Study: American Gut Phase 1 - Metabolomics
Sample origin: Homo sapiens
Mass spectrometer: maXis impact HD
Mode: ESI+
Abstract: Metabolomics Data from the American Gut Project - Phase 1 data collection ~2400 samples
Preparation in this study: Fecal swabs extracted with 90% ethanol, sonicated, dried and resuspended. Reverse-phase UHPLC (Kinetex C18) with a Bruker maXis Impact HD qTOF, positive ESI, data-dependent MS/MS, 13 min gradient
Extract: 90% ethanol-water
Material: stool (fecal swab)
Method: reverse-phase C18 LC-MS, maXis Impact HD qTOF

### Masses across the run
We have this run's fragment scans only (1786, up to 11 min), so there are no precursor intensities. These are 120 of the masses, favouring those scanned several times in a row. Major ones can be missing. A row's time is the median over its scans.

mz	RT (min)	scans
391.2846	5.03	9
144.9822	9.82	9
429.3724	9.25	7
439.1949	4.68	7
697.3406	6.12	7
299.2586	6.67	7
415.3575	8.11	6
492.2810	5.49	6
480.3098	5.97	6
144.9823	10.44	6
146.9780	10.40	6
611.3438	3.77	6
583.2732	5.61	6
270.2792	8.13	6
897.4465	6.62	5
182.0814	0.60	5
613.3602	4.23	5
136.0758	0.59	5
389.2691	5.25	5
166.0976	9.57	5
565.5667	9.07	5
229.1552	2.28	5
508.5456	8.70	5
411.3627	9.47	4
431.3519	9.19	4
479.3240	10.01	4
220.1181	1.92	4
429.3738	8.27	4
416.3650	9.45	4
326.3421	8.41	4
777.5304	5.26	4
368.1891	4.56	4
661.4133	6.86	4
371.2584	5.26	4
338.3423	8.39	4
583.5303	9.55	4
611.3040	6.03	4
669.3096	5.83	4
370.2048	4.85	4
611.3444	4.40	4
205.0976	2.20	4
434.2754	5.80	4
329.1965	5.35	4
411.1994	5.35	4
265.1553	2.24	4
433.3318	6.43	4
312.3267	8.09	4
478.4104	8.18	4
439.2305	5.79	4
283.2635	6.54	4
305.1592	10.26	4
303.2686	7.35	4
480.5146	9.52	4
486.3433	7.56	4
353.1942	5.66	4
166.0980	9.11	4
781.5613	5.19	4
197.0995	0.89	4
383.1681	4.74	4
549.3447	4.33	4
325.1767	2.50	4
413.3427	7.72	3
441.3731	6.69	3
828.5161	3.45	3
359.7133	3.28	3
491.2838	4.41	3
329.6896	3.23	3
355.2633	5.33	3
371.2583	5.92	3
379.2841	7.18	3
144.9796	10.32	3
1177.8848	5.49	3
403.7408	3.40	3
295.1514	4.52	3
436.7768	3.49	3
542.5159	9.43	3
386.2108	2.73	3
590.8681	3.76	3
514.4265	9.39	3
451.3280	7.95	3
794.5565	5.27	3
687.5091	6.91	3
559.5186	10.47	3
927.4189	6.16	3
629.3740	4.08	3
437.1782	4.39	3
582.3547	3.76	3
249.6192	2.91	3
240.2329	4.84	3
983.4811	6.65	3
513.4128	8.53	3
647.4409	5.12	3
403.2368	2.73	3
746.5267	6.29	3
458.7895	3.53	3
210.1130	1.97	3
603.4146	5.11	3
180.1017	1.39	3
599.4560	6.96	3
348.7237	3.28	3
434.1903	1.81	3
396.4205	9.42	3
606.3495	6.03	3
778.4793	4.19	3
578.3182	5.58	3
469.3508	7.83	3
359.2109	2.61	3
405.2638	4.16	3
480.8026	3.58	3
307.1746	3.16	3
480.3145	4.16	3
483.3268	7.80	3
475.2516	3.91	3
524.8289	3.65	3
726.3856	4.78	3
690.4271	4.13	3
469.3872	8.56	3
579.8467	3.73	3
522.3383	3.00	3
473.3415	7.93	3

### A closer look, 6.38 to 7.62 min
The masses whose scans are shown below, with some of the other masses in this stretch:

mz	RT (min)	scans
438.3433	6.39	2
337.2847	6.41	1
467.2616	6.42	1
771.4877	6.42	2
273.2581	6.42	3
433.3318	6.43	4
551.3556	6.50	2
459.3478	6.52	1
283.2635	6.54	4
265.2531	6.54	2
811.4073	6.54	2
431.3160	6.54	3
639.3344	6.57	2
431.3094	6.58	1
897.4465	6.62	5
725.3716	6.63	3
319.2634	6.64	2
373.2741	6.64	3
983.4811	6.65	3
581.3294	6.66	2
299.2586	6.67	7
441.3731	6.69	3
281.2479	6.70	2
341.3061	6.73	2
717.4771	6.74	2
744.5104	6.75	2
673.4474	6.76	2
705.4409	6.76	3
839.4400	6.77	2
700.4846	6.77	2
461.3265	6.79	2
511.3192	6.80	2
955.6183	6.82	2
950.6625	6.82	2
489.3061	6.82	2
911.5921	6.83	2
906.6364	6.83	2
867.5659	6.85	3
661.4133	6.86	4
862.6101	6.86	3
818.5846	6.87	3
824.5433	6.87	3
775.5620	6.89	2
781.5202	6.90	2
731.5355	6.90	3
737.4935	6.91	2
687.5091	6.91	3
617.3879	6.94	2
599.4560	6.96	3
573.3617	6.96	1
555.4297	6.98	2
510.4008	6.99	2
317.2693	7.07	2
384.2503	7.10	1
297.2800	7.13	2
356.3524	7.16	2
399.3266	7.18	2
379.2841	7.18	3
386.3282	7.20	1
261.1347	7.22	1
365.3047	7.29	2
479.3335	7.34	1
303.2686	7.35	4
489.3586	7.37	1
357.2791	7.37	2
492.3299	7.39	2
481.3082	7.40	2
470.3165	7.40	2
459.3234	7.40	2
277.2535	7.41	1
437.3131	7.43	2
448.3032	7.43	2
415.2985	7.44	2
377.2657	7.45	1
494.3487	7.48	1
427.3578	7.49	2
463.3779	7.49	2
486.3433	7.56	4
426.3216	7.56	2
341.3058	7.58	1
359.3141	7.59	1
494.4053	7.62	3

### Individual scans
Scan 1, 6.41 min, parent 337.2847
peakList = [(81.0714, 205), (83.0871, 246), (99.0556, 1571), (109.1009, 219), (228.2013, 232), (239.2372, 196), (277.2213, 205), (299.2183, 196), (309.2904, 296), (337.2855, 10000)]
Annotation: Ion formula probably C20H37N2O2+.
Peak formulas, by exact mass:
99.0556 C4H7N2O+
109.1009 C8H13+
239.2372 C16H31O+ (C4H6N2O lost)
309.2904 C19H37N2O+ (CO lost)
337.2855 C20H37N2O2+ (precursor)

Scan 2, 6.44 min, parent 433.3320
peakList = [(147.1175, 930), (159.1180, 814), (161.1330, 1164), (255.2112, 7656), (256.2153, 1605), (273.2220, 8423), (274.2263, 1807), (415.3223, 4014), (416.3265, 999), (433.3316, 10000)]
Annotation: The ion is C27H45O4+.
Peak formulas, by exact mass:
147.1175 C11H15+
159.1180 C12H15+
161.1330 C12H17+
255.2112 C19H27+ (C8H18O4 lost)
273.2220 C19H29O+ (C8H16O3 lost)
415.3223 C27H43O3+ (H2O lost)
433.3316 C27H45O4+ (precursor)

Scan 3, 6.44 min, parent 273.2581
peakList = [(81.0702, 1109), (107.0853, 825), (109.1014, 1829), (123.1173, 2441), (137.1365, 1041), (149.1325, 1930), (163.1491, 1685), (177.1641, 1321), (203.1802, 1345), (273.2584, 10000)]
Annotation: The ion is C20H33+.
Peak formulas, by exact mass:
81.0702 C6H9+ (C14H24 lost)
107.0853 C8H11+ (C12H22 lost)
109.1014 C8H13+ (C12H20 lost)
123.1173 C9H15+ (C11H18 lost)
149.1325 C11H17+ (C9H16 lost)
163.1491 C12H19+ (C8H14 lost)
177.1641 C13H21+ (C7H12 lost)
203.1802 C15H23+ (C5H10 lost)
273.2584 C20H33+ (precursor)

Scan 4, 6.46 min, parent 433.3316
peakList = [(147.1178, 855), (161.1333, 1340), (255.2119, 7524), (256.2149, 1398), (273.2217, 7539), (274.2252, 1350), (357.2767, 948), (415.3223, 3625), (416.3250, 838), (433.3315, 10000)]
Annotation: The ion is C27H45O4+.
Peak formulas, by exact mass:
147.1178 C11H15+
161.1333 C12H17+
255.2119 C19H27+ (C8H18O4 lost)
273.2217 C19H29O+ (C8H16O3 lost)
415.3223 C27H43O3+ (H2O lost)
433.3315 C27H45O4+ (precursor)

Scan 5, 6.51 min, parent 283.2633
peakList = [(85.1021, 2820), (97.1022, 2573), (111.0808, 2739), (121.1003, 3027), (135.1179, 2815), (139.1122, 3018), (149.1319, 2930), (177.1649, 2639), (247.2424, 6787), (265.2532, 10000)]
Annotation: The ion is C18H35O2+.
Peak formulas, by exact mass:
85.1021 C6H13+ (C12H22O2 lost)
97.1022 C7H13+ (C11H22O2 lost)
111.0808 C7H11O+ (C11H24O lost)
135.1179 C10H15+
139.1122 C9H15O+ (C9H20O lost)
247.2424 C18H31+ (2 H2O lost)
265.2532 C18H33O+ (H2O lost)

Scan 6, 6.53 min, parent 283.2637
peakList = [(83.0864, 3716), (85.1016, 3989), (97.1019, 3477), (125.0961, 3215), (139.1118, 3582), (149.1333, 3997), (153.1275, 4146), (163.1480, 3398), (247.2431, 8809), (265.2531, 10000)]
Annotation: The ion is C18H35O2+.
Peak formulas, by exact mass:
83.0864 C6H11+
85.1016 C6H13+ (C12H22O2 lost)
97.1019 C7H13+ (C11H22O2 lost)
125.0961 C8H13O+ (C10H22O lost)
139.1118 C9H15O+ (C9H20O lost)
149.1333 C11H17+
153.1275 C10H17O+ (C8H18O lost)
247.2431 C18H31+ (2 H2O lost)
265.2531 C18H33O+ (H2O lost)

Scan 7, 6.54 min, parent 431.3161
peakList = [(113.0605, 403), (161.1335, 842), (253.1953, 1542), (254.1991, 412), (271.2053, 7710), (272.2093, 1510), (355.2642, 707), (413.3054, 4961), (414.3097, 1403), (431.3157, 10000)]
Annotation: The ion is C27H43O4+.
Peak formulas, by exact mass:
113.0605 C6H9O2+
161.1335 C12H17+
253.1953 C19H25+ (C8H18O4 lost)
271.2053 C19H27O+ (C8H16O3 lost)
355.2642 C24H35O2+ (C3H8O2 lost)
413.3054 C27H41O3+ (H2O lost)
431.3157 C27H43O4+ (precursor)

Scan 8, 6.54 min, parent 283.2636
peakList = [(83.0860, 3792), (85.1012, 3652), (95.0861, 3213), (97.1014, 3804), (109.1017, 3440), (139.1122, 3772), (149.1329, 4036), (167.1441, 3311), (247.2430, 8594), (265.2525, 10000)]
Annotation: The ion is C18H35O2+.
Peak formulas, by exact mass:
83.0860 C6H11+
85.1012 C6H13+ (C12H22O2 lost)
95.0861 C7H11+ (C11H24O2 lost)
97.1014 C7H13+ (C11H22O2 lost)
109.1017 C8H13+ (C10H22O2 lost)
139.1122 C9H15O+ (C9H20O lost)
149.1329 C11H17+
167.1441 C11H19O+ (C7H16O lost)
247.2430 C18H31+ (2 H2O lost)
265.2525 C18H33O+ (H2O lost)

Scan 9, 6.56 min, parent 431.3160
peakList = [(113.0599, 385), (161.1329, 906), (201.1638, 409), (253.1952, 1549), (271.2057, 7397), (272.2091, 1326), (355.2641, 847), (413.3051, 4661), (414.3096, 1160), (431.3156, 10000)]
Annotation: The ion is C27H43O4+.
Peak formulas, by exact mass:
113.0599 C6H9O2+
161.1329 C12H17+
201.1638 C15H21+
253.1952 C19H25+ (C8H18O4 lost)
271.2057 C19H27O+ (C8H16O3 lost)
355.2641 C24H35O2+ (C3H8O2 lost)
413.3051 C27H41O3+ (H2O lost)
431.3156 C27H43O4+ (precursor)

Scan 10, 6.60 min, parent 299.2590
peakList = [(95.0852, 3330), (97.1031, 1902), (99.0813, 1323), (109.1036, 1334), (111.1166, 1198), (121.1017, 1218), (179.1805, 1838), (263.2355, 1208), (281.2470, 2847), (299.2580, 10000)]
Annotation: The ion is C18H35O3+.
Peak formulas, by exact mass:
95.0852 C7H11+
99.0813 C6H11O+
111.1166 C8H15+ (C10H20O3 lost)
121.1017 C9H13+
179.1805 C13H23+ (C5H12O3 lost)
281.2470 C18H33O2+ (H2O lost)
299.2580 C18H35O3+ (precursor)

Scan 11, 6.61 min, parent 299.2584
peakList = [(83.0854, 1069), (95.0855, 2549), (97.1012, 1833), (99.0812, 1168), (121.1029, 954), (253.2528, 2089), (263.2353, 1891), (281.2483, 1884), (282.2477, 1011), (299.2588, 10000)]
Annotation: The ion is C18H35O3+.
Peak formulas, by exact mass:
83.0854 C6H11+
95.0855 C7H11+
97.1012 C7H13+
99.0812 C6H11O+
253.2528 C17H33O+ (CH2O2 lost)
281.2483 C18H33O2+ (H2O lost)
299.2588 C18H35O3+ (precursor)
Possible structures for C18H34O3 [M+H]+ (probability):
0.22 FA 18:1+1O, CCCCCCCCC1OC1CCCCCCCC(=O)O
0.03 12-Oxooctadecanoic acid, CCCCCCC(=O)CCCCCCCCCCC(=O)O
0.75 something else

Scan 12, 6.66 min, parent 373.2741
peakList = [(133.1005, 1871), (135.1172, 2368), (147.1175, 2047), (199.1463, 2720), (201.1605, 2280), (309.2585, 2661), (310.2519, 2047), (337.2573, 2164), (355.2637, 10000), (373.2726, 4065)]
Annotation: The ion is C24H37O3+.
Peak formulas, by exact mass:
135.1172 C10H15+
147.1175 C11H15+
309.2585 C23H33+ (CH2O2 + H2O lost)
355.2637 C24H35O2+ (H2O lost)
373.2726 C24H37O3+ (precursor)

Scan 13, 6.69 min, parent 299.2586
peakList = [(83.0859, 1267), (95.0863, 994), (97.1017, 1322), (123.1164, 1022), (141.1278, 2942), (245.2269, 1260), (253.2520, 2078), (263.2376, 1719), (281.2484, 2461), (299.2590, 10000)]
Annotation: The ion is C18H35O3+.
Peak formulas, by exact mass:
83.0859 C6H11+
95.0863 C7H11+
97.1017 C7H13+
123.1164 C9H15+ (C9H20O3 lost)
141.1278 C9H17O+ (C9H18O2 lost)
245.2269 C18H29+ (3 H2O lost)
253.2520 C17H33O+ (CH2O2 lost)
263.2376 C18H31O+ (2 H2O lost)
281.2484 C18H33O2+ (H2O lost)
299.2590 C18H35O3+ (precursor)

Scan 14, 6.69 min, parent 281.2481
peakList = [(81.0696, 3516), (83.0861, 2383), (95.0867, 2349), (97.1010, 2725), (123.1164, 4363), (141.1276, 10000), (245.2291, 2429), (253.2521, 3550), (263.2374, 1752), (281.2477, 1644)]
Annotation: The ion is C18H33O2+.
Peak formulas, by exact mass:
81.0696 C6H9+
83.0861 C6H11+ (C12H22O2 lost)
95.0867 C7H11+ (C11H22O2 lost)
97.1010 C7H13+ (C11H20O2 lost)
123.1164 C9H15+ (C9H18O2 lost)
141.1276 C9H17O+ (C9H16O lost)
253.2521 C17H33O+ (CO lost)
263.2374 C18H31O+ (H2O lost)
281.2477 C18H33O2+ (precursor)

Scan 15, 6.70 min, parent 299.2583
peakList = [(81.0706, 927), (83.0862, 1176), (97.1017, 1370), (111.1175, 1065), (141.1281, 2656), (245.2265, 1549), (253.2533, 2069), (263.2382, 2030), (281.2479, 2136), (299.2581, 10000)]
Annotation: The ion is C18H35O3+.
Peak formulas, by exact mass:
81.0706 C6H9+
83.0862 C6H11+
97.1017 C7H13+
111.1175 C8H15+ (C10H20O3 lost)
141.1281 C9H17O+ (C9H18O2 lost)
245.2265 C18H29+ (3 H2O lost)
253.2533 C17H33O+ (CH2O2 lost)
263.2382 C18H31O+ (2 H2O lost)
281.2479 C18H33O2+ (H2O lost)
299.2581 C18H35O3+ (precursor)

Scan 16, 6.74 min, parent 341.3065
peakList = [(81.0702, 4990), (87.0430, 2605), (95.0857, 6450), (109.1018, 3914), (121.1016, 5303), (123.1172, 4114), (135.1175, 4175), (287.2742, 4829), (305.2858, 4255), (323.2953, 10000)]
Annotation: C21H41O3+; most likely C21H40O3 as [M+H]+. No structure assigned.
Peak formulas, by exact mass:
81.0702 C6H9+
95.0857 C7H11+
109.1018 C8H13+
121.1016 C9H13+
123.1172 C9H15+
135.1175 C10H15+
287.2742 C21H35+ (3 H2O lost)
305.2858 C21H37O+ (2 H2O lost)
323.2953 C21H39O2+ (H2O lost)
Possible structures for C21H40O3 [M+H]+ (probability):
0.27 henicosa-12,15-diene-1,2,4-triol, CCCCCC=CCC=CCCCCCCCC(O)CC(O)CO
0.05 henicosa-12,15-diene-1,2,3-triol, CCCCCC=CCC=CCCCCCCCCC(O)C(O)CO
0.68 something else

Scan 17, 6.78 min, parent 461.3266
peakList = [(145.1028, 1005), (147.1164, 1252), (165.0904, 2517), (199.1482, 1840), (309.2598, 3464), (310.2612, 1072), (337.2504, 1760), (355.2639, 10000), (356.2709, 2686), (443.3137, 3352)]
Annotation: The ion is C28H45O5+.
Peak formulas, by exact mass:
147.1164 C11H15+
199.1482 C15H19+
309.2598 C23H33+ (C5H12O5 lost)
355.2639 C24H35O2+ (C4H10O3 lost)
356.2709 C24H36O2+•
Possible structures for C28H44O5 [M+H]+ (probability):
0.20 CCOC(=O)C1CCC2(C)C(CCC3C2CC(=O)C2(C)C(C(C)CCC(=O)OC)CCC32)C1
0.05 CCOC(=O)CCC(C)C1CCC2C3CCC4CC(OC(C)=O)CCC4(C)C3CC(=O)C12C
0.04 CCC(=O)OC1CCC2(C)C(CC(=O)C3C2CCC2(C)C(C(C)CCC(=O)OC)CCC32)C1
0.71 something else

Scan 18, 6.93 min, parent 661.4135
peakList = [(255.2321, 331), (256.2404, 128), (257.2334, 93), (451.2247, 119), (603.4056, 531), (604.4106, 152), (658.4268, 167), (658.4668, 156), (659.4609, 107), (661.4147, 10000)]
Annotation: The ion is C32H62NaO12+. This scan alone may not settle the call.

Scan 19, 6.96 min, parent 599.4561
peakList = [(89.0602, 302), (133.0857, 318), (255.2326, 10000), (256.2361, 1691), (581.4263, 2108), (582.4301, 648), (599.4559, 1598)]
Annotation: Ion formula probably C31H65O10+. What was isolated is the M+2 isotope of that ion.

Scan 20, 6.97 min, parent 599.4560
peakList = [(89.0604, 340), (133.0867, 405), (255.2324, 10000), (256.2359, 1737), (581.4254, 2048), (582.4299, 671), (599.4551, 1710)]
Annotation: Ion formula probably C31H65O10+. What was isolated is the M+2 isotope of that ion.

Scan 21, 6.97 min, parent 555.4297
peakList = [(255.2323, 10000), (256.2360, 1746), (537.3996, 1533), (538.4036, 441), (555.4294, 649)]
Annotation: Ion formula probably C29H61O9+. What was isolated is the M+2 isotope of that ion.

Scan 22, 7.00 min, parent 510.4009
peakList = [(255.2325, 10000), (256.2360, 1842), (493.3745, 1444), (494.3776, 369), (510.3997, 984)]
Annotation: [M+NH4]+ of C26H52O8; a weak lead is CCCCCCCCCCCCCC(=O)OCCOCCOCCOCCOCCOCCO or something close to it.
Peak formulas, by exact mass:
255.2325 C16H31O2+
493.3745 C26H53O8+ (NH3 lost)
510.3997 C26H56NO8+ (precursor)

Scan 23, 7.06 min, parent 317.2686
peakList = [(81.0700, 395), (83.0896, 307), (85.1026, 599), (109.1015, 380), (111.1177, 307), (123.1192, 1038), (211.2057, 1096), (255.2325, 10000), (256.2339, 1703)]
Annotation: [M+H]+ of C18H36O4; probably 2-(2-hydroxyethoxy)ethyl tetradecanoate, CCCCCCCCCCCCCC(=O)OCCOCCO or a near isomer. This scan alone may not settle the call.
Peak formulas, by exact mass:
211.2057 C14H27O+ (C4H10O3 lost)
255.2325 C16H31O2+ (C2H6O2 lost)

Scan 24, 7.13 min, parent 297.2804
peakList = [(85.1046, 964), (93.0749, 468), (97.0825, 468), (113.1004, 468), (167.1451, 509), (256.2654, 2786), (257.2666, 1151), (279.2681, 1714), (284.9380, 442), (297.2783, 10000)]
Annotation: The ion is C19H37O2+. This scan alone may not settle the call.

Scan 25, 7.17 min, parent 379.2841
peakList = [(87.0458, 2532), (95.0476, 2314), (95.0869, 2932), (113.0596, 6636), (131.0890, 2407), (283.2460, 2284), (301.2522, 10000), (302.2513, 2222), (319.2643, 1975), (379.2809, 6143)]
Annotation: Precursor loses C2H4O2 to 319.2643. Formula candidates: C23H39O4+ 0.88. Assuming C23H39O4+: fragment formulas: 319.2643 C21H35O2+, 301.2522 C21H33O+, 113.0596 C6H9O2+, 95.0869 C7H11+.

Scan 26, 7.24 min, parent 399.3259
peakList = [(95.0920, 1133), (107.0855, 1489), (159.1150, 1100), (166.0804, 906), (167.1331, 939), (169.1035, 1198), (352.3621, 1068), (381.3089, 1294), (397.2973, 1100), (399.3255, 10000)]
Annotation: Ion formula probably C27H43O2+.

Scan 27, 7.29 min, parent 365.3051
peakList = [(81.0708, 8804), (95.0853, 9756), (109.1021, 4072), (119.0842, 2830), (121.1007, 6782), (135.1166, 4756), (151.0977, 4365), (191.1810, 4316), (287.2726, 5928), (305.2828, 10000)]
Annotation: The ion is C23H41O3+.
Peak formulas, by exact mass:
81.0708 C6H9+
95.0853 C7H11+
109.1021 C8H13+
121.1007 C9H13+
135.1166 C10H15+
191.1810 C14H23+ (C9H18O3 lost)
287.2726 C21H35+ (C2H6O3 lost)

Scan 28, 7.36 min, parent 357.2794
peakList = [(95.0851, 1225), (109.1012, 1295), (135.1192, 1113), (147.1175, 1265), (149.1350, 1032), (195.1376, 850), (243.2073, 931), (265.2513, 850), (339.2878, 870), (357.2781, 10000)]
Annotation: The ion is C24H37O2+.

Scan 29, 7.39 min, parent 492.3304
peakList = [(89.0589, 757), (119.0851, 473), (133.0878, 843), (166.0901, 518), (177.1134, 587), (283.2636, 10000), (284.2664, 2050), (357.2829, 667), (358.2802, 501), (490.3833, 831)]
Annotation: Ion formula probably C28H46NO6+. This scan alone may not settle the call.
Peak formulas, by exact mass:
119.0851 C9H11+
283.2636 C18H35O2+

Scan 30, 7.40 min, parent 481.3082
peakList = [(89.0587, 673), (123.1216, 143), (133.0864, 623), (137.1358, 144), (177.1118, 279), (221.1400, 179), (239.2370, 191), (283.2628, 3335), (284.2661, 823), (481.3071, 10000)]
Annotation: Ion formula probably C29H46KO3+. Another ion of the same compound would help confirm this.
Peak formulas, by exact mass:
239.2370 C16H31O+
283.2628 C18H35O2+ (C11H11KO lost)
481.3071 C29H46KO3+ (precursor)

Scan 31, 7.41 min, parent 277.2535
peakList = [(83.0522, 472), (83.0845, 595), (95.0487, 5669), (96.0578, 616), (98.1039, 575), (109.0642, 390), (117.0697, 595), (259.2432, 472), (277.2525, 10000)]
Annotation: The ion is C19H33O+.
Peak formulas, by exact mass:
95.0487 C6H7O+ (C13H26 lost)
117.0697 C9H9+
259.2432 C19H31+ (H2O lost)
277.2525 C19H33O+ (precursor)

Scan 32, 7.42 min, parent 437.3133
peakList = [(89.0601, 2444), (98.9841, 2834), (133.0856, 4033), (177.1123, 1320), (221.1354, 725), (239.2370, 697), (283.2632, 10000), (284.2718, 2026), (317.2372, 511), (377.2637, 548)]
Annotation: Ion formula probably C28H41N2O2+. This scan alone may not settle the call.
Peak formulas, by exact mass:
239.2370 C16H31O+ (C12H10N2O lost)
283.2632 C18H35O2+ (C10H6N2 lost)

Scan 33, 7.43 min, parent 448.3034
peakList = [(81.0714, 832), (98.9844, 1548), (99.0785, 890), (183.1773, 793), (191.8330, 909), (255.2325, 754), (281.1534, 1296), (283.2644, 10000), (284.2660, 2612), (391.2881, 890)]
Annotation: The ion is C26H42NO5+. This scan alone may not settle the call.
Peak formulas, by exact mass:
255.2325 C16H31O2+ (C10H11NO3 lost)
283.2644 C18H35O2+ (C8H7NO3 lost)
391.2881 C24H39O4+ (C2H3NO lost)

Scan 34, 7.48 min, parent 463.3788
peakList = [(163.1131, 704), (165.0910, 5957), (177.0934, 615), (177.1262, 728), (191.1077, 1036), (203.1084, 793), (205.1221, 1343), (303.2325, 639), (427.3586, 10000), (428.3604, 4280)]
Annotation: [M+H]+ of C29H50O4; a weak lead is Cc1c(C)c2c(c(C)c1O)CCC(C)(CCCC(C)CCCC(C)(O)CCCC(C)(C)O)O2 or something close to it.
Peak formulas, by exact mass:
163.1131 C11H15O+
165.0910 C10H13O2+
191.1077 C12H15O2+
203.1084 C13H15O2+
205.1221 C13H17O2+
303.2325 C20H31O2+ (C9H20O2 lost)
427.3586 C29H47O2+ (2 H2O lost)
Possible structures for C29H50O4 [M+H]+ (probability):
0.37 Cc1c(C)c2c(c(C)c1O)CCC(C)(CCCC(C)CCCC(C)(O)CCCC(C)(C)O)O2
0.10 CC1=C(C)C(=O)C(CCC(C)(O)CCCC(C)CCCC(C)CCCC(C)(C)O)=C(C)C1=O
0.09 Cc1c(C)c2c(c(C)c1O)CCC(C)(CCCC(C)CC(O)CC(C)CCCC(C)(C)O)O2
0.04 Cc1c(C)c2c(c(C)c1O)CC(O)C(C)(CCCC(C)CCCC(C)CCCC(C)CO)O2 (in silico)
0.40 something else

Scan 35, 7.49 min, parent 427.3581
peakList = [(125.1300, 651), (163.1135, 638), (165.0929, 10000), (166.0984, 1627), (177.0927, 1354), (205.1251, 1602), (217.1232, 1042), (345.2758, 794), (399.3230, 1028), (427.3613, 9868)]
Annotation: Comes out with scan 34, and together they fit one molecule, C29H50O4, as [M+H]+ there and [M+H-2H2O]+ here. The ion is then C29H47O2+.

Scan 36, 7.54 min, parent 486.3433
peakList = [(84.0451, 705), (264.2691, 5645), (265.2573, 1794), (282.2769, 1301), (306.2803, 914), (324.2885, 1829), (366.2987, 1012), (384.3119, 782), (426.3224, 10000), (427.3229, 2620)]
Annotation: [M+H]+ of C26H47NO7; a weak lead is [(2S,3S,4R)-2-acetamido-3,4-diacetyloxyoctadecyl] acetate, CCCCCCCCCCCCCCC(OC(C)=O)C(OC(C)=O)C(COC(C)=O)NC(C)=O or something close to it. Class: Carboxylic acids and derivatives.
Peak formulas, by exact mass:
84.0451 C4H6NO+
264.2691 C18H34N+
306.2803 C20H36NO+ (C6H12O6 lost)
384.3119 C22H42NO4+ (C4H6O3 lost)
426.3224 C24H44NO5+ (C2H4O2 lost)

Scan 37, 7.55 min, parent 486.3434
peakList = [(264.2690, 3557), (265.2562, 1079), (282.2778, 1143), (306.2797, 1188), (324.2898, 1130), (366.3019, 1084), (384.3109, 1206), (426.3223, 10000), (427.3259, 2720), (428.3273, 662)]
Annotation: [M+H]+ of C26H47NO7; a weak lead is [(2S,3S,4R)-2-acetamido-3,4-diacetyloxyoctadecyl] acetate, CCCCCCCCCCCCCCC(OC(C)=O)C(OC(C)=O)C(COC(C)=O)NC(C)=O or something close to it.
Peak formulas, by exact mass:
264.2690 C18H34N+
306.2797 C20H36NO+ (C6H12O6 lost)
324.2898 C20H38NO2+ (C6H10O5 lost)
366.3019 C22H40NO3+ (C4H8O4 lost)
384.3109 C22H42NO4+ (C4H6O3 lost)
426.3223 C24H44NO5+ (C2H4O2 lost)

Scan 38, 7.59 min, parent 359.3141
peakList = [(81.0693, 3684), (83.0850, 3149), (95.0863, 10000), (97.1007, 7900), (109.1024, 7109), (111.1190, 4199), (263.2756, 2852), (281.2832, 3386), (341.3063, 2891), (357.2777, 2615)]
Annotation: C21H43O4+; most likely C21H42O4 as [M+H]+. No structure assigned.
Peak formulas, by exact mass:
81.0693 C6H9+
83.0850 C6H11+
95.0863 C7H11+
97.1007 C7H13+
109.1024 C8H13+
263.2756 C19H35+
281.2832 C19H37O+ (C2H6O3 lost)
341.3063 C21H41O3+ (H2O lost)
Possible structures for C21H42O4 [M+H]+ (probability):
0.15 CCCCCCCCCCCCCCCC(O)CC(O)COC(C)=O (in silico)
0.85 something else

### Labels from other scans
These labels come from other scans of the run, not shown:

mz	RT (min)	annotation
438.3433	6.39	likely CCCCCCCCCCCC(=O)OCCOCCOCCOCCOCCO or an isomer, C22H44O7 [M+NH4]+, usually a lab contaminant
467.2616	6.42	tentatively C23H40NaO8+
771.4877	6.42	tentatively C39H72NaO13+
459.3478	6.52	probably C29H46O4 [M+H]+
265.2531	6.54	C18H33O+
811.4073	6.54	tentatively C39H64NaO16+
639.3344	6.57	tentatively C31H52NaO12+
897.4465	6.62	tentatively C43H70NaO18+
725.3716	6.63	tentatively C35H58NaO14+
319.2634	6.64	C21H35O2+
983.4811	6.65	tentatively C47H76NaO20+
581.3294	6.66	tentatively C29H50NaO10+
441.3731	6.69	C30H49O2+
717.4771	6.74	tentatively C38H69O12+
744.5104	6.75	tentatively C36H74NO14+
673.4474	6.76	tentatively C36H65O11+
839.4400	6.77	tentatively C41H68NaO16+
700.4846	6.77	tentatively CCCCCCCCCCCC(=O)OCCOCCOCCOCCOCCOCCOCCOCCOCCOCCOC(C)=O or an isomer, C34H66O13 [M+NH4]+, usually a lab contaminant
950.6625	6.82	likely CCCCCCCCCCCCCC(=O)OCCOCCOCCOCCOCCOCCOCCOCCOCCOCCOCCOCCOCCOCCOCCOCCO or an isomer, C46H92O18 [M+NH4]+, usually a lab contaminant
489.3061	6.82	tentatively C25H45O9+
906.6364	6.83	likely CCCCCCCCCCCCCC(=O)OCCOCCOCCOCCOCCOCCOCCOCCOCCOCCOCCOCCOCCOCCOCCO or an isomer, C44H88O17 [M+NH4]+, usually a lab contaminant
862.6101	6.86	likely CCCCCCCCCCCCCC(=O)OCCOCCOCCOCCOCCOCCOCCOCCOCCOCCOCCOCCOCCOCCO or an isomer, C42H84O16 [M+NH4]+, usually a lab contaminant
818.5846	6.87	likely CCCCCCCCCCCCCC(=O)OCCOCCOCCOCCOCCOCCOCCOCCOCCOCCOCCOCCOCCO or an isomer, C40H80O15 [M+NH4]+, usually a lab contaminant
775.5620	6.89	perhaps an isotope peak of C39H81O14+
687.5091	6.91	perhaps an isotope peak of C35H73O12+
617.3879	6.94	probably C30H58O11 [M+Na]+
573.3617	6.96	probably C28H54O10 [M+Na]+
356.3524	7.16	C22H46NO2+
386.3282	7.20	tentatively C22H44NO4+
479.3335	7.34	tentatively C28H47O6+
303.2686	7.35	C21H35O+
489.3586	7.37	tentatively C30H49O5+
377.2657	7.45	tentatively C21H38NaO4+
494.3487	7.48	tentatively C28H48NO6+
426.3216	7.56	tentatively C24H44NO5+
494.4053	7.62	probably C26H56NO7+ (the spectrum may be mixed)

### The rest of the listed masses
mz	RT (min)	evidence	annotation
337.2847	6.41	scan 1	tentatively C20H37N2O2+
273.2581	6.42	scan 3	C20H33+
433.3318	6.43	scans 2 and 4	C27H45O4+
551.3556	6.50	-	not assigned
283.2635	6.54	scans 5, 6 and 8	C18H35O2+
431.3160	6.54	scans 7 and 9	C27H43O4+
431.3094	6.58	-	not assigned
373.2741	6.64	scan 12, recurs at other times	C24H37O3+ (perhaps background, or a peak's tail)
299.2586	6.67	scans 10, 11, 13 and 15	C18H35O3+
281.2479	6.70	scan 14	C18H33O2+
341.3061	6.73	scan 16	probably C21H40O3 [M+H]+
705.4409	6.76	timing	probably [M+Na]+ of the molecule that gives 700.4846 (C34H66O13), usually a lab contaminant
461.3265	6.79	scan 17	C28H45O5+
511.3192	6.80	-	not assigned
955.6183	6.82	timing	probably [M+Na]+ of the molecule that gives 950.6625 (C46H92O18), usually a lab contaminant
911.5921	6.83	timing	probably [M+Na]+ of the molecule that gives 906.6364 (C44H88O17), usually a lab contaminant
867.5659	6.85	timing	probably [M+Na]+ of the molecule that gives 862.6101 (C42H84O16), usually a lab contaminant
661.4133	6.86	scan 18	probably C32H62NaO12+
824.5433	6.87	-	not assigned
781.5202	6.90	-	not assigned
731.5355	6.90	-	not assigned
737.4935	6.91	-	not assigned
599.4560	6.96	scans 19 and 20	perhaps an isotope peak of C31H65O10+
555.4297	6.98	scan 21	perhaps an isotope peak of C29H61O9+
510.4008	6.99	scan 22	tentatively CCCCCCCCCCCCCC(=O)OCCOCCOCCOCCOCCOCCO or an isomer, C26H52O8 [M+NH4]+, usually a lab contaminant
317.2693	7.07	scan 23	likely 2-(2-hydroxyethoxy)ethyl tetradecanoate or an isomer, C18H36O4 [M+H]+, usually a lab contaminant
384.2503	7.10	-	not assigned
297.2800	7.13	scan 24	probably C19H37O2+
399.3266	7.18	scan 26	tentatively C27H43O2+
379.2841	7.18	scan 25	not assigned
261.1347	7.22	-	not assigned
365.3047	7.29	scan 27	C23H41O3+
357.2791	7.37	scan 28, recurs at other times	probably C24H37O2+ (perhaps background, or a peak's tail)
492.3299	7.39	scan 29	tentatively C28H46NO6+
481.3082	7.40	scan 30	tentatively C29H46KO3+
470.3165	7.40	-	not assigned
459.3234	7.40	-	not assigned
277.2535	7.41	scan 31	C19H33O+
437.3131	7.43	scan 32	tentatively C28H41N2O2+
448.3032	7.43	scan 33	probably C26H42NO5+
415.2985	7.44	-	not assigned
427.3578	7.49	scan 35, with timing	probably [M+H-2H2O]+ of the molecule that gives 463.3779 (C29H50O4)
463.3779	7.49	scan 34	tentatively Cc1c(C)c2c(c(C)c1O)CCC(C)(CCCC(C)CCCC(C)(O)CCCC(C)(C)O)O2 or an isomer, C29H50O4 [M+H]+
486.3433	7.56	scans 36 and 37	tentatively [(2S,3S,4R)-2-acetamido-3,4-diacetyloxyoctadecyl] acetate or an isomer, C26H47NO7 [M+H]+
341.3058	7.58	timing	probably [M+H-H2O]+ of the molecule that gives 359.3141 (C21H42O4)
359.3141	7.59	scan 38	probably C21H42O4 [M+H]+

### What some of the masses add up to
- At 6.77 min, 2 masses probably come from one molecule, tentatively CCCCCCCCCCCC(=O)OCCOCCOCCOCCOCCOCCOCCOCCOCCOCCOC(C)=O or an isomer (C34H66O13), usually a lab contaminant: 700.4846 [M+NH4]+ and 705.4409 [M+Na]+.
- At 6.82 min, 2 masses probably come from one molecule, likely CCCCCCCCCCCCCC(=O)OCCOCCOCCOCCOCCOCCOCCOCCOCCOCCOCCOCCOCCOCCOCCOCCO or an isomer (C46H92O18), usually a lab contaminant: 950.6625 [M+NH4]+ and 955.6183 [M+Na]+.
- At 6.83 min, 2 masses probably come from one molecule, likely CCCCCCCCCCCCCC(=O)OCCOCCOCCOCCOCCOCCOCCOCCOCCOCCOCCOCCOCCOCCOCCO or an isomer (C44H88O17), usually a lab contaminant: 906.6364 [M+NH4]+ and 911.5921 [M+Na]+.
- At 6.86 min, 2 masses probably come from one molecule, likely CCCCCCCCCCCCCC(=O)OCCOCCOCCOCCOCCOCCOCCOCCOCCOCCOCCOCCOCCOCCO or an isomer (C42H84O16), usually a lab contaminant: 862.6101 [M+NH4]+ and 867.5659 [M+Na]+.
- At 7.49 min, 2 masses probably come from one molecule, tentatively Cc1c(C)c2c(c(C)c1O)CCC(C)(CCCC(C)CCCC(C)(O)CCCC(C)(C)O)O2 or an isomer (C29H50O4): 463.3779 [M+H]+ and 427.3578 [M+H-2H2O]+.
- At 7.59 min, 2 masses probably come from one molecule, C21H42O4: 359.3141 [M+H]+ and 341.3058 [M+H-H2O]+.